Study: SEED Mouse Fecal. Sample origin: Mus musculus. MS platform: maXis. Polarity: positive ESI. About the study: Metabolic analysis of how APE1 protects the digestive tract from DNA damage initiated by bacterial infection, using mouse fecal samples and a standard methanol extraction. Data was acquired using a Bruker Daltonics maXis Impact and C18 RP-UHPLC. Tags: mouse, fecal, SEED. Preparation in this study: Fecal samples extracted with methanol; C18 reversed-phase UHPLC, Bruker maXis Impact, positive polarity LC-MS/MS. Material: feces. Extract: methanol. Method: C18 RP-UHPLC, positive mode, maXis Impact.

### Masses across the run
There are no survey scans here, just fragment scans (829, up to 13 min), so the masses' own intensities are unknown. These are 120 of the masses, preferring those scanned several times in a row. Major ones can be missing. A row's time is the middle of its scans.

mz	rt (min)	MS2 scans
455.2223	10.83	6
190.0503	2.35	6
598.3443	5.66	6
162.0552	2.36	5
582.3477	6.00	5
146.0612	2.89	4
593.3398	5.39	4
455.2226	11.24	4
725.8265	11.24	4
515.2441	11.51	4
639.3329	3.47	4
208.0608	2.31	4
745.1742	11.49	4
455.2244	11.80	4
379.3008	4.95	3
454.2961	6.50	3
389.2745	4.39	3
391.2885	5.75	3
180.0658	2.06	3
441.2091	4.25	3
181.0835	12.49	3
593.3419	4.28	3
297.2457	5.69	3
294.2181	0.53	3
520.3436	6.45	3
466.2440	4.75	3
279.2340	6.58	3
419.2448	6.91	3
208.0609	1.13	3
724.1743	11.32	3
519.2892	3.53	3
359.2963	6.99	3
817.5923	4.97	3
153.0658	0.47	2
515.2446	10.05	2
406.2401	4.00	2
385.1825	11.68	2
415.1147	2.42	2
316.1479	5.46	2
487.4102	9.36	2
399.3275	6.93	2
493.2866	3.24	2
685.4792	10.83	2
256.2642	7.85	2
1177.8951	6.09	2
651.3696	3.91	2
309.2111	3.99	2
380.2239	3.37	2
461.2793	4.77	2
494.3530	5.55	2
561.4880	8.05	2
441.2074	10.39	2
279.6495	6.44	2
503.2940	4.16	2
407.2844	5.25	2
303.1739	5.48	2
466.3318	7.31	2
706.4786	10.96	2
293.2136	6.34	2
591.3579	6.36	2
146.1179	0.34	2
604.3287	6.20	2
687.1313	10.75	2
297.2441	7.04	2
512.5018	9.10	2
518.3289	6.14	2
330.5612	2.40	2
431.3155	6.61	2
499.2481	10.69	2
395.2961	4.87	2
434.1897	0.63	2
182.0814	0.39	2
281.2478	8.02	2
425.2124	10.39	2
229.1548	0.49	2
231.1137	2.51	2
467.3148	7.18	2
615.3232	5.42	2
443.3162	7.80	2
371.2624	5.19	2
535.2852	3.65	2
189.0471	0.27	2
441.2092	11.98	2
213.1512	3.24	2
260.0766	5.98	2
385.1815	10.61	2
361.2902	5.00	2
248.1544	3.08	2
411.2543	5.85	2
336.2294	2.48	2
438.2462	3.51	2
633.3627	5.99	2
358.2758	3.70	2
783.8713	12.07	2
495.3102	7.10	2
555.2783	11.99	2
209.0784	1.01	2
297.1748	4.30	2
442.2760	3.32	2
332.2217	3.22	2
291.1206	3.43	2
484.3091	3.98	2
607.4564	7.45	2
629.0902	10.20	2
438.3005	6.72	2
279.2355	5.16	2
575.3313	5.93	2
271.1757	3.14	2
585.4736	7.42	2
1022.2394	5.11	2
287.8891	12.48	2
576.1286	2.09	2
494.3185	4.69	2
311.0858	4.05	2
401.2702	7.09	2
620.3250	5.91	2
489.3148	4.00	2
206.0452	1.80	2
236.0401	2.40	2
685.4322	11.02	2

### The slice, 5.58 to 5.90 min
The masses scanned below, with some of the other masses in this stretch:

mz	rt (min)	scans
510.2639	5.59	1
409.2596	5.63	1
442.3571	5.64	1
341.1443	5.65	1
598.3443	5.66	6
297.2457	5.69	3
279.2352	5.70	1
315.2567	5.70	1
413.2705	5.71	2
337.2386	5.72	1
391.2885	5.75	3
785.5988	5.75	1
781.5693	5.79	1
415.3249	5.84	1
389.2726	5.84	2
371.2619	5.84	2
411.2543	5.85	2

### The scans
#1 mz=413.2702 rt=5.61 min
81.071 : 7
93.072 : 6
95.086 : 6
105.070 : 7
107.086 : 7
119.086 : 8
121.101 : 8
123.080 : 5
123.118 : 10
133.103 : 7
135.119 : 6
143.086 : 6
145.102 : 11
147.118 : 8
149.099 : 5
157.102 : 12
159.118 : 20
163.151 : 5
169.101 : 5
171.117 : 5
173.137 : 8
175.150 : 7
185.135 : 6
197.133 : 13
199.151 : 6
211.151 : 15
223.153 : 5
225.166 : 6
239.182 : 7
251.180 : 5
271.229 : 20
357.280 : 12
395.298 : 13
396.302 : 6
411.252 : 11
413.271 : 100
Best ion formula, uncertain: C26H37O4+.
Peaks:
413.271 = C26H37O4+ (precursor)
357.280 = C24H37O2+ (C2O2 lost)
271.229 = C16H31O3+
251.180 = C19H23+
239.182 = C18H23+
225.166 = C17H21+
211.151 = C16H19+
197.133 = C15H17+
185.135 = C14H17+
175.150 = C13H19+
171.117 = C13H15+
169.101 = C13H13+
159.118 = C12H15+
157.102 = C12H13+
147.118 = C11H15+
145.102 = C11H13+
143.086 = C11H11+
135.119 = C10H15+
133.103 = C10H13+
123.118 = C9H15+
123.080 = C8H11O+
121.101 = C9H13+
119.086 = C9H11+
107.086 = C8H11+
105.070 = C8H9+
95.086 = C7H11+
93.072 = C7H9+
81.071 = C6H9+

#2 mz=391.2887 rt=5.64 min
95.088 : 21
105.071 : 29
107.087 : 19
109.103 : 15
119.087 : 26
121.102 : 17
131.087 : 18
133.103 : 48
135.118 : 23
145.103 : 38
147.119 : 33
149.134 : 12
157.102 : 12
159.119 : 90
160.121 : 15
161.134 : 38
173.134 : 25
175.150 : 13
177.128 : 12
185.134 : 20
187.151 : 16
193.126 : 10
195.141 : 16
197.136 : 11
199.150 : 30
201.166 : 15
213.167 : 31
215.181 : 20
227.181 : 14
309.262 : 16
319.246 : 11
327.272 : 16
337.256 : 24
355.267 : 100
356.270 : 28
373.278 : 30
Ion formula C24H39O4+; adduct and structure open. Class: Steroids and steroid derivatives. A better scan would help confirm this.
Peaks:
373.278 = C24H37O3+ (H2O lost)
355.267 = C24H35O2+ (2 H2O lost)
337.256 = C24H33O+ (3 H2O lost)
327.272 = C23H35O+ (CH2O2 + H2O lost)
319.246 = C24H31+
309.262 = C23H33+
227.181 = C17H23+
215.181 = C16H23+
213.167 = C16H21+
201.166 = C15H21+
199.150 = C15H19+
197.136 = C15H17+
195.141 = C12H19O2+
187.151 = C14H19+
185.134 = C14H17+
177.128 = C12H17O+
175.150 = C13H19+
173.134 = C13H17+
161.134 = C12H17+
159.119 = C12H15+
157.102 = C12H13+
149.134 = C11H17+
147.119 = C11H15+
145.103 = C11H13+
135.118 = C10H15+
133.103 = C10H13+
131.087 = C10H11+
121.102 = C9H13+
119.087 = C9H11+
109.103 = C8H13+
107.087 = C8H11+
105.071 = C8H9+
Chance of each structure for C24H38O4 [M+H]+:
3a,7k-chenodeoxy-cholic-acid, CC(CCC(=O)O)C1CCC2C3C(=O)CC4CC(O)CCC4(C)C3CCC12C (0.06)
Apocholic acid, CC(CCC(=O)O)C1CCC2=C3CCC4CC(O)CCC4(C)C3CC(O)C21C (0.05)
something else (0.89)

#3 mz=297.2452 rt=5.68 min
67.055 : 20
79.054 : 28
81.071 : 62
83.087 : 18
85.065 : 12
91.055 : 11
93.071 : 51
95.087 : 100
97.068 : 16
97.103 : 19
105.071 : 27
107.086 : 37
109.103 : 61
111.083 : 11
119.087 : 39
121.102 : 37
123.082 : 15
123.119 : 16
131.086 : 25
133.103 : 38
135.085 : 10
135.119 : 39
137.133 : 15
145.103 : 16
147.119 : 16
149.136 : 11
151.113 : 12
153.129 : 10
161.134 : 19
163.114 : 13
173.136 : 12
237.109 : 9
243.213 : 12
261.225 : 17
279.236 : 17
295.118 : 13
A weak lead: FA 18:2;O, C18H32O3, [M+H]+.
Peaks:
279.236 = C18H31O2+ (H2O lost)
261.225 = C18H29O+ (2 H2O lost)
243.213 = C18H27+ (3 H2O lost)
163.114 = C11H15O+
161.134 = C12H17+
153.129 = C10H17O+
151.113 = C10H15O+
147.119 = C11H15+
145.103 = C11H13+
137.133 = C10H17+
135.119 = C10H15+
133.103 = C10H13+
131.086 = C10H11+
123.082 = C8H11O+
121.102 = C9H13+
119.087 = C9H11+
111.083 = C7H11O+
109.103 = C8H13+
107.086 = C8H11+
105.071 = C8H9+
97.103 = C7H13+
95.087 = C7H11+
93.071 = C7H9+
91.055 = C7H7+
85.065 = C5H9O+
83.087 = C6H11+
81.071 = C6H9+
79.054 = C6H7+
67.055 = C5H7+

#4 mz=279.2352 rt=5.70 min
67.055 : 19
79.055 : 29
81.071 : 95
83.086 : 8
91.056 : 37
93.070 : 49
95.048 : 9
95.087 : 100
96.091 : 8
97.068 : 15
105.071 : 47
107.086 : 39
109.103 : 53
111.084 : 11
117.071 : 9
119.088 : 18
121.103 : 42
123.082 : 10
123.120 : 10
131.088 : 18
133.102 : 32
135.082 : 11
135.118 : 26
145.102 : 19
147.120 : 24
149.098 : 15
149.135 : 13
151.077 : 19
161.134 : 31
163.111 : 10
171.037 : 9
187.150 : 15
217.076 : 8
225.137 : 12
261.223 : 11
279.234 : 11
Comes out with scan 3, and together they fit one molecule, C18H32O3, as [M+H]+ there and [M+H-H2O]+ here. So this ion is probably C18H31O2+.
Peaks:
279.234 = C18H31O2+ (precursor)
261.223 = C18H29O+ (H2O lost)
163.111 = C11H15O+
161.134 = C12H17+
151.077 = C9H11O2+
149.098 = C10H13O+
145.102 = C11H13+
135.118 = C10H15+
135.082 = C9H11O+
133.102 = C10H13+
131.088 = C10H11+
123.082 = C8H11O+
121.103 = C9H13+
119.088 = C9H11+
117.071 = C9H9+
109.103 = C8H13+
107.086 = C8H11+
105.071 = C8H9+
95.087 = C7H11+
95.048 = C6H7O+
93.070 = C7H9+
91.056 = C7H7+
83.086 = C6H11+
81.071 = C6H9+
79.055 = C6H7+
67.055 = C5H7+

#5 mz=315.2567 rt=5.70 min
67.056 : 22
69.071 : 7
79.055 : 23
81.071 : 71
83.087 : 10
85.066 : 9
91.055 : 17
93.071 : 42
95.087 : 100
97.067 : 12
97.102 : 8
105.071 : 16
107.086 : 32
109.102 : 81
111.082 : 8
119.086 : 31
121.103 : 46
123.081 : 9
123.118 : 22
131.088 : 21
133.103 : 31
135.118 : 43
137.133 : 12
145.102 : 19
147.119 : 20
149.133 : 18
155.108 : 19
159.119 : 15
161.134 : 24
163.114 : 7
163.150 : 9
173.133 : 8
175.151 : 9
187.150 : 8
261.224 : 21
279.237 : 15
Likely formula C18H34O4 ([M+H]+, ion C18H35O4+).
Peaks:
261.224 = C18H29O+ (3 H2O lost)
173.133 = C13H17+
163.150 = C12H19+
163.114 = C11H15O+
161.134 = C12H17+
159.119 = C12H15+
155.108 = C9H15O2+
149.133 = C11H17+
147.119 = C11H15+
145.102 = C11H13+
137.133 = C10H17+
135.118 = C10H15+
133.103 = C10H13+
131.088 = C10H11+
123.118 = C9H15+
123.081 = C8H11O+
121.103 = C9H13+
119.086 = C9H11+
111.082 = C7H11O+
109.102 = C8H13+
107.086 = C8H11+
105.071 = C8H9+
97.102 = C7H13+
97.067 = C6H9O+
95.087 = C7H11+
93.071 = C7H9+
91.055 = C7H7+
85.066 = C5H9O+
83.087 = C6H11+
81.071 = C6H9+
79.055 = C6H7+
69.071 = C5H9+
67.056 = C5H7+
Chance of each structure for C18H34O4 [M+H]+:
18-hydroxy-(9,10)-epoxy-octadecanoate, O=C(O)CCCCCCCC1OC1CCCCCCCCO (0.11)
something else (0.89)

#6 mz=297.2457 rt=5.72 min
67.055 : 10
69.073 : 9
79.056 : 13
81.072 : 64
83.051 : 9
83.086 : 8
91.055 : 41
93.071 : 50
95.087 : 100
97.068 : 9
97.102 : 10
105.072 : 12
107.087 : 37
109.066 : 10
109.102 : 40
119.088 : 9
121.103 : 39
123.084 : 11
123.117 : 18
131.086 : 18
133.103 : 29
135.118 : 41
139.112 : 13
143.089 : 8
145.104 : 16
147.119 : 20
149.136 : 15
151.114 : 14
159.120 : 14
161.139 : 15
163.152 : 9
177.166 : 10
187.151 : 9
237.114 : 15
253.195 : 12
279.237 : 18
Elutes with scan 5, and together they fit one molecule, C18H34O4, as [M+H]+ there and [M+H-H2O]+ here. Without that clue: A weak lead: FA 18:2;O, C18H32O3, [M+H]+.
Peaks:
177.166 = C13H21+
151.114 = C10H15O+
147.119 = C11H15+
139.112 = C9H15O+
135.118 = C10H15+
133.103 = C10H13+
131.086 = C10H11+
123.117 = C9H15+
121.103 = C9H13+
109.102 = C8H13+
109.066 = C7H9O+
107.087 = C8H11+
105.072 = C8H9+
97.102 = C7H13+
95.087 = C7H11+
93.071 = C7H9+
91.055 = C7H7+
83.086 = C6H11+
83.051 = C5H7O+
81.072 = C6H9+
79.056 = C6H7+
67.055 = C5H7+

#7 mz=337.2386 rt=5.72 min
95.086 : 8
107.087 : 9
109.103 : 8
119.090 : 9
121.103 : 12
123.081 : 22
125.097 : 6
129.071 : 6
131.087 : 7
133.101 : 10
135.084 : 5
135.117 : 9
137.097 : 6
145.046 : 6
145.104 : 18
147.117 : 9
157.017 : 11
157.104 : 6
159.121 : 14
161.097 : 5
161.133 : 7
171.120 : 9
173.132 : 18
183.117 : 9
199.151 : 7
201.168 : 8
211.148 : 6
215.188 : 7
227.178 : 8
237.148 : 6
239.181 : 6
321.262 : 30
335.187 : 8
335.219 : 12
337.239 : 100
Appears at about the same time as scan 5, and the two masses fit one molecule, C18H34O4, as [M+H]+ there and [M+Na]+ here. So this ion is probably C18H34NaO4+.
Peaks:
337.239 = C18H34NaO4+ (precursor)
237.148 = C12H22NaO3+
199.151 = C15H19+
161.133 = C12H17+
161.097 = C11H13O+
145.104 = C11H13+
145.046 = C4H10NaO4+
137.097 = C9H13O+
131.087 = C10H11+
129.071 = C10H9+
125.097 = C8H13O+
123.081 = C8H11O+
121.103 = C9H13+
109.103 = C8H13+
107.087 = C8H11+
95.086 = C7H11+

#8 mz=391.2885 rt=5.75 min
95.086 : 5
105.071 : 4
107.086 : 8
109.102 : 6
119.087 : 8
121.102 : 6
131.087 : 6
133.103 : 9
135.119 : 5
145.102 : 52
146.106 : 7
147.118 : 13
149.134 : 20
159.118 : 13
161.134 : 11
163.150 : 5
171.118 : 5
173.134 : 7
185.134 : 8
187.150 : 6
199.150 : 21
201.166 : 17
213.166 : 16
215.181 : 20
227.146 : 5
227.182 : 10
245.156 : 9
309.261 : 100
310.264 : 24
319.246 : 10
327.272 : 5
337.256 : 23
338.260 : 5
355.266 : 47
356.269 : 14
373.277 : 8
Likely formula C24H38O4 ([M+H]+, ion C24H39O4+). Class: Steroids and steroid derivatives. A better scan would help confirm this.
Peaks:
373.277 = C24H37O3+ (H2O lost)
355.266 = C24H35O2+ (2 H2O lost)
337.256 = C24H33O+ (3 H2O lost)
327.272 = C23H35O+ (CH2O2 + H2O lost)
319.246 = C24H31+
309.261 = C23H33+
245.156 = C16H21O2+
227.182 = C17H23+
215.181 = C16H23+
213.166 = C16H21+
201.166 = C15H21+
199.150 = C15H19+
187.150 = C14H19+
185.134 = C14H17+
173.134 = C13H17+
171.118 = C13H15+
163.150 = C12H19+
161.134 = C12H17+
159.118 = C12H15+
149.134 = C11H17+
147.118 = C11H15+
145.102 = C11H13+
135.119 = C10H15+
133.103 = C10H13+
131.087 = C10H11+
121.102 = C9H13+
119.087 = C9H11+
109.102 = C8H13+
107.086 = C8H11+
105.071 = C8H9+
95.086 = C7H11+

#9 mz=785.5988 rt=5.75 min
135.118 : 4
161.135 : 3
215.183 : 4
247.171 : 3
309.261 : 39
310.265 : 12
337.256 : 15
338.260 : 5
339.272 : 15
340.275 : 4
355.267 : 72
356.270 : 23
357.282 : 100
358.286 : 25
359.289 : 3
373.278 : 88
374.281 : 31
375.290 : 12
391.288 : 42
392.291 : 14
Best ion formula, uncertain: C48H81O8+.
Peaks:
391.288 = C24H39O4+
375.290 = C24H39O3+
373.278 = C24H37O3+
357.282 = C24H37O2+
355.267 = C24H35O2+
339.272 = C24H35O+
309.261 = C23H33+

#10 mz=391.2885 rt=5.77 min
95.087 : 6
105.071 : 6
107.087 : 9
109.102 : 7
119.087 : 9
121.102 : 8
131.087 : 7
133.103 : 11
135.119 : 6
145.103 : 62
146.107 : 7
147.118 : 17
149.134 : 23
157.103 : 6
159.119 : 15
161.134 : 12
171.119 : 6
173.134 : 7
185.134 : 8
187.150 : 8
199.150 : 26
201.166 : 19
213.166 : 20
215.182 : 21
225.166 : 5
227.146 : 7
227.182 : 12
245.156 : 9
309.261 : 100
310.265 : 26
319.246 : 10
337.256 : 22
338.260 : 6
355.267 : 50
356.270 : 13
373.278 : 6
[M+H]+ of C24H38O4; best candidate, uncertain: 12-Ketolithocholic acid, CC(CCC(=O)O)C1CCC2C3CCC4CC(O)CCC4(C)C3CC(=O)C12C. Class: Steroids and steroid derivatives.
Peaks:
373.278 = C24H37O3+ (H2O lost)
355.267 = C24H35O2+ (2 H2O lost)
337.256 = C24H33O+ (3 H2O lost)
319.246 = C24H31+
309.261 = C23H33+
245.156 = C16H21O2+
227.182 = C17H23+
215.182 = C16H23+
213.166 = C16H21+
201.166 = C15H21+
199.150 = C15H19+
187.150 = C14H19+
185.134 = C14H17+
173.134 = C13H17+
171.119 = C13H15+
161.134 = C12H17+
159.119 = C12H15+
157.103 = C12H13+
149.134 = C11H17+
147.118 = C11H15+
145.103 = C11H13+
135.119 = C10H15+
133.103 = C10H13+
131.087 = C10H11+
121.102 = C9H13+
119.087 = C9H11+
109.102 = C8H13+
107.087 = C8H11+
105.071 = C8H9+
95.087 = C7H11+
Chance of each structure for C24H38O4 [M+H]+:
12-Ketolithocholic acid, CC(CCC(=O)O)C1CCC2C3CCC4CC(O)CCC4(C)C3CC(=O)C12C (0.56)
CC(CC(O)C(=O)O)C1CCC2C3CCC4CCCCC4(C)C3CC(=O)C12C (0.05)
7beta-Hydroxy-12-oxo-5beta-cholan-24-oic Acid, CC(CCC(=O)O)C1CCC2C3C(O)CC4CCCCC4(C)C3CC(=O)C12C (0.04)
something else (0.35)

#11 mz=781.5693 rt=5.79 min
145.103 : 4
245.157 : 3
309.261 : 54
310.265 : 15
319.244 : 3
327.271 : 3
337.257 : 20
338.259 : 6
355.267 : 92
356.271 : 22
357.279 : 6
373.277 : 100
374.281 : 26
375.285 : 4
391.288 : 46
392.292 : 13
Elutes with scan 10, and together they fit one molecule, C24H38O4, as [M+H]+ there and [2M+H]+ here. So this ion is probably C48H77O8+.
Peaks:
391.288 = C24H39O4+
373.277 = C24H37O3+
357.279 = C24H37O2+
355.267 = C24H35O2+
309.261 = C23H33+

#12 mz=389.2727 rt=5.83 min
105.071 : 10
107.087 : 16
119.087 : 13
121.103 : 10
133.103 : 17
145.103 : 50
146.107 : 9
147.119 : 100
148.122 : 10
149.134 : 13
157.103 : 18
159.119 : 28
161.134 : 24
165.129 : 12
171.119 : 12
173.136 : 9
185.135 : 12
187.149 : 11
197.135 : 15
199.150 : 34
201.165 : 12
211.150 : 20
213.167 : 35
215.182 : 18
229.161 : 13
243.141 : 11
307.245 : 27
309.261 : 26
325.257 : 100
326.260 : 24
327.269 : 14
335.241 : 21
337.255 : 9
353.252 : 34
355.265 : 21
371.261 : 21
[M+H]+ of C24H36O4; best candidate, uncertain: 3,12-Diketocholanic acid, CC(CCC(=O)O)C1CCC2C3CCC4CC(=O)CCC4(C)C3CC(=O)C12C. Class: Steroids and steroid derivatives.
Peaks:
371.261 = C24H35O3+ (H2O lost)
353.252 = C24H33O2+ (2 H2O lost)
335.241 = C24H31O+ (3 H2O lost)
327.269 = C23H35O+ (CH2O3 lost)
325.257 = C23H33O+ (CH2O2 + H2O lost)
309.261 = C23H33+ (CH4O4 lost)
307.245 = C23H31+
243.141 = C16H19O2+
229.161 = C16H21O+
215.182 = C16H23+
213.167 = C16H21+
211.150 = C16H19+
201.165 = C15H21+
199.150 = C15H19+
197.135 = C15H17+
187.149 = C14H19+
185.135 = C14H17+
171.119 = C13H15+
165.129 = C11H17O+
161.134 = C12H17+
159.119 = C12H15+
157.103 = C12H13+
149.134 = C11H17+
147.119 = C11H15+
145.103 = C11H13+
133.103 = C10H13+
121.103 = C9H13+
119.087 = C9H11+
107.087 = C8H11+
105.071 = C8H9+
Chance of each structure for C24H36O4 [M+H]+:
3,12-Diketocholanic acid, CC(CCC(=O)O)C1CCC2C3CCC4CC(=O)CCC4(C)C3CC(=O)C12C (0.68)
7,12-Dioxo-5beta-cholan-24-oic acid, CC(CCC(=O)O)C1CCC2C3C(=O)CC4CCCCC4(C)C3CC(=O)C12C (0.03)
something else (0.29)

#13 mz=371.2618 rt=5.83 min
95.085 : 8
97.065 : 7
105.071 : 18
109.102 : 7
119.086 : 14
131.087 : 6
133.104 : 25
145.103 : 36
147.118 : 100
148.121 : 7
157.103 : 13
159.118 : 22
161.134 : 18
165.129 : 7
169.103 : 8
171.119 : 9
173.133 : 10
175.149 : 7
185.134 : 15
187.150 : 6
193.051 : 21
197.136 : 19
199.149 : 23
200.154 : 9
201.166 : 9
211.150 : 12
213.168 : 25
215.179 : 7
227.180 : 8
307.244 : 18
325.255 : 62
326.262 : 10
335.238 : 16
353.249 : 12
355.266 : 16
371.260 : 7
Appears at about the same time as scan 12, and together they fit one molecule, C24H36O4, as [M+H]+ there and [M+H-H2O]+ here. That would make the ion C24H35O3+.
Peaks:
371.260 = C24H35O3+ (precursor)
353.249 = C24H33O2+ (H2O lost)
335.238 = C24H31O+ (2 H2O lost)
325.255 = C23H33O+ (CH2O2 lost)
307.244 = C23H31+ (CH2O2 + H2O lost)
227.180 = C17H23+
215.179 = C16H23+
211.150 = C16H19+
201.166 = C15H21+
199.149 = C15H19+
187.150 = C14H19+
185.134 = C14H17+
175.149 = C13H19+
173.133 = C13H17+
171.119 = C13H15+
169.103 = C13H13+
165.129 = C11H17O+
161.134 = C12H17+
159.118 = C12H15+
157.103 = C12H13+
147.118 = C11H15+
145.103 = C11H13+
133.104 = C10H13+
131.087 = C10H11+
119.086 = C9H11+
109.102 = C8H13+
105.071 = C8H9+
97.065 = C6H9O+
95.085 = C7H11+

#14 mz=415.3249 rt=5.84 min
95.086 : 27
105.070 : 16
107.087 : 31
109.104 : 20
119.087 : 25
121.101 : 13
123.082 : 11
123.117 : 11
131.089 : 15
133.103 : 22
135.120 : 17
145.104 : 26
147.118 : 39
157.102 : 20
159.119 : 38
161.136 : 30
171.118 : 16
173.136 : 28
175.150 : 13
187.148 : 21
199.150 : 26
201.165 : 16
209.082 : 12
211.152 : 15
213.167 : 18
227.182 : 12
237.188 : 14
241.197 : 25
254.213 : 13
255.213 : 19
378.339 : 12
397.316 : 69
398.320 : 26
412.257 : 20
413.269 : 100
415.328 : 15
Ion formula C27H43O3+; adduct and structure open. Class: Steroids and steroid derivatives.
Peaks:
397.316 = C27H41O2+ (H2O lost)
255.213 = C19H27+
241.197 = C18H25+
237.188 = C15H25O2+
227.182 = C17H23+
213.167 = C16H21+
201.165 = C15H21+
199.150 = C15H19+
187.148 = C14H19+
175.150 = C13H19+
171.118 = C13H15+
159.119 = C12H15+
157.102 = C12H13+
147.118 = C11H15+
133.103 = C10H13+
123.117 = C9H15+
123.082 = C8H11O+
121.101 = C9H13+
119.087 = C9H11+
107.087 = C8H11+
105.070 = C8H9+
95.086 = C7H11+

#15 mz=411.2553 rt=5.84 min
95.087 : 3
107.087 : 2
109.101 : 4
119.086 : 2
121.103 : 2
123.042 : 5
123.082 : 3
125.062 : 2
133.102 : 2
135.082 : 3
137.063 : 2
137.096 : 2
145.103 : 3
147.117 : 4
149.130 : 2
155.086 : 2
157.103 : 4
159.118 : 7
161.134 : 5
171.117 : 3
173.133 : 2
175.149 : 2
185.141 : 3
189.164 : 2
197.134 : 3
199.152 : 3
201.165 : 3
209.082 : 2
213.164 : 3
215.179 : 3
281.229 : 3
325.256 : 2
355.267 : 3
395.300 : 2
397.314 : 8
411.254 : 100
Elutes with scan 12, and the two masses fit one molecule, C24H36O4, as [M+H]+ there and [M+Na]+ here. The ion is then C24H36NaO4+.
Peaks:
411.254 = C24H36NaO4+ (precursor)
325.256 = C23H33O+ (CH3NaO3 lost)
281.229 = C21H29+
209.082 = C11H13O4+
201.165 = C15H21+
197.134 = C15H17+
175.149 = C13H19+
161.134 = C12H17+
159.118 = C12H15+
157.103 = C12H13+
155.086 = C12H11+
145.103 = C11H13+
135.082 = C9H11O+
133.102 = C10H13+
125.062 = C7H9O2+
123.082 = C8H11O+
123.042 = C5H8NaO2+
121.103 = C9H13+
119.086 = C9H11+
107.087 = C8H11+
95.087 = C7H11+

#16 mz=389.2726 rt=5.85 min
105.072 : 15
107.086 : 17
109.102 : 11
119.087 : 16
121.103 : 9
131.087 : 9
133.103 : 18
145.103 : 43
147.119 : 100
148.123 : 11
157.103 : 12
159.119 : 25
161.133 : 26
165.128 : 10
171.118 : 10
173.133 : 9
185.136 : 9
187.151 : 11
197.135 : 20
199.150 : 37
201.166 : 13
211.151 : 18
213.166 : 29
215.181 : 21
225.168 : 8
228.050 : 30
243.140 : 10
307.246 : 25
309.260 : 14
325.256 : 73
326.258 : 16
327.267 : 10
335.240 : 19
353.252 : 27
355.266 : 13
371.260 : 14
[M+H]+ of C24H36O4; best candidate, uncertain: 3,12-Diketocholanic acid, CC(CCC(=O)O)C1CCC2C3CCC4CC(=O)CCC4(C)C3CC(=O)C12C. Class: Steroids and steroid derivatives.
Peaks:
371.260 = C24H35O3+ (H2O lost)
353.252 = C24H33O2+ (2 H2O lost)
335.240 = C24H31O+ (3 H2O lost)
327.267 = C23H35O+ (CH2O3 lost)
325.256 = C23H33O+ (CH2O2 + H2O lost)
309.260 = C23H33+ (CH4O4 lost)
307.246 = C23H31+
243.140 = C16H19O2+
215.181 = C16H23+
213.166 = C16H21+
211.151 = C16H19+
201.166 = C15H21+
199.150 = C15H19+
197.135 = C15H17+
187.151 = C14H19+
185.136 = C14H17+
173.133 = C13H17+
171.118 = C13H15+
165.128 = C11H17O+
161.133 = C12H17+
159.119 = C12H15+
157.103 = C12H13+
147.119 = C11H15+
145.103 = C11H13+
133.103 = C10H13+
131.087 = C10H11+
121.103 = C9H13+
119.087 = C9H11+
109.102 = C8H13+
107.086 = C8H11+
105.072 = C8H9+
Chance of each structure for C24H36O4 [M+H]+:
3,12-Diketocholanic acid, CC(CCC(=O)O)C1CCC2C3CCC4CC(=O)CCC4(C)C3CC(=O)C12C (0.68)
7,12-Dioxo-5beta-cholan-24-oic acid, CC(CCC(=O)O)C1CCC2C3C(=O)CC4CCCCC4(C)C3CC(=O)C12C (0.03)
something else (0.29)

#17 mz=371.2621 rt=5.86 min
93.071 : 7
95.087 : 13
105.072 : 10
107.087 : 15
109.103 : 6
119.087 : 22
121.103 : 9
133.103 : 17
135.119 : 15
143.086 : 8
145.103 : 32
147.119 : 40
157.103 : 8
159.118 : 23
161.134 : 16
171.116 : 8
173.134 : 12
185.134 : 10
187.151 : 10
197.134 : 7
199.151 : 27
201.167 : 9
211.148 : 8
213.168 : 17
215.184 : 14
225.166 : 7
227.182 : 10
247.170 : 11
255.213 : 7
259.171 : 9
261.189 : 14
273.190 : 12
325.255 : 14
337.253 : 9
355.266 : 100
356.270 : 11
Elutes with scan 12, and the two masses fit one molecule, C24H36O4, as [M+H]+ there and [M+H-H2O]+ here. So this ion is probably C24H35O3+.
Peaks:
325.255 = C23H33O+ (CH2O2 lost)
261.189 = C17H25O2+
259.171 = C17H23O2+
255.213 = C19H27+
247.170 = C16H23O2+
227.182 = C17H23+
225.166 = C17H21+
211.148 = C16H19+
201.167 = C15H21+
199.151 = C15H19+
197.134 = C15H17+
185.134 = C14H17+
173.134 = C13H17+
171.116 = C13H15+
161.134 = C12H17+
159.118 = C12H15+
157.103 = C12H13+
147.119 = C11H15+
145.103 = C11H13+
143.086 = C11H11+
135.119 = C10H15+
133.103 = C10H13+
121.103 = C9H13+
119.087 = C9H11+
109.103 = C8H13+
107.087 = C8H11+
105.072 = C8H9+
95.087 = C7H11+
93.071 = C7H9+

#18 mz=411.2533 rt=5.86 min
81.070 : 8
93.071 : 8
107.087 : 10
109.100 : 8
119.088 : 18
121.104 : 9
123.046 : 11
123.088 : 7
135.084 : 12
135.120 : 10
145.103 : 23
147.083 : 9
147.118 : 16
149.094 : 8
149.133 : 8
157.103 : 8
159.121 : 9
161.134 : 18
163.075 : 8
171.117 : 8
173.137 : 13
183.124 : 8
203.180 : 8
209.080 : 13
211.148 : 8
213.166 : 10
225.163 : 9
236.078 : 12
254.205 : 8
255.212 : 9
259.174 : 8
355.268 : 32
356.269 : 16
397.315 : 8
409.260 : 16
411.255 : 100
Appears at about the same time as scan 12, and the two masses fit one molecule, C24H36O4, as [M+H]+ there and [M+Na]+ here. So this ion is probably C24H36NaO4+.
Peaks:
411.255 = C24H36NaO4+ (precursor)
213.166 = C16H21+
161.134 = C12H17+
157.103 = C12H13+
149.133 = C11H17+
149.094 = C8H14NaO+
147.118 = C11H15+
147.083 = C10H11O+
145.103 = C11H13+
123.046 = C7H7O2+
119.088 = C9H11+
107.087 = C8H11+
93.071 = C7H9+
81.070 = C6H9+

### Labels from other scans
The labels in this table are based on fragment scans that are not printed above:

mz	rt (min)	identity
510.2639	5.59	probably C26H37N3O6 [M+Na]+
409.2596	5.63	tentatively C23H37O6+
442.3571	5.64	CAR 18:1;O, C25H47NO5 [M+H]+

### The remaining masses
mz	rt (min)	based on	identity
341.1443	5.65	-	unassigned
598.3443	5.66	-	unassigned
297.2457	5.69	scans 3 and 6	tentatively FA 18:2;O, C18H32O3 [M+H]+
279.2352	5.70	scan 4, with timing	probably [M+H-H2O]+ of the molecule that gives 297.2457 (tentatively FA 18:2;O)
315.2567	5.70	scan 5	probably C18H34O4 [M+H]+
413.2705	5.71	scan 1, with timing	tentatively C26H37O4+, though it may just be [M+Na]+ of the molecule that gives 391.2885 (tentatively 12-Ketolithocholic acid)
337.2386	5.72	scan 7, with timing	probably [M+Na]+ of the molecule that gives 315.2567 (C18H34O4)
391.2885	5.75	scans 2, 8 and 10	tentatively 12-Ketolithocholic acid, C24H38O4 [M+H]+
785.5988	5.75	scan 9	tentatively C48H81O8+
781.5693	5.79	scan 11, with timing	probably [2M+H]+ of the molecule that gives 391.2885 (tentatively 12-Ketolithocholic acid)
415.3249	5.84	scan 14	C27H43O3+
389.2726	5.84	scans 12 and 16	tentatively 3,12-Diketocholanic acid, C24H36O4 [M+H]+
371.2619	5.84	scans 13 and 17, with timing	probably [M+H-H2O]+ of the molecule that gives 389.2726 (tentatively 3,12-Diketocholanic acid)
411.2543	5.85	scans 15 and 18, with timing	probably [M+Na]+ of the molecule that gives 389.2726 (tentatively 3,12-Diketocholanic acid)

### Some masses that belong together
- At 5.69 min, 2 masses probably come from one molecule, tentatively FA 18:2;O (C18H32O3): 297.2457 [M+H]+ and 279.2352 [M+H-H2O]+.
- At 5.70 min, 2 masses probably come from one molecule, C18H34O4: 315.2567 [M+H]+ and 337.2386 [M+Na]+.
- At 5.75 min, 2 masses probably come from one molecule, tentatively 12-Ketolithocholic acid (C24H38O4): 391.2885 [M+H]+ and 781.5693 [2M+H]+.
- At 5.84 min, 3 masses probably come from one molecule, tentatively 3,12-Diketocholanic acid (C24H36O4): 389.2726 [M+H]+, 411.2543 [M+Na]+ and 371.2619 [M+H-H2O]+.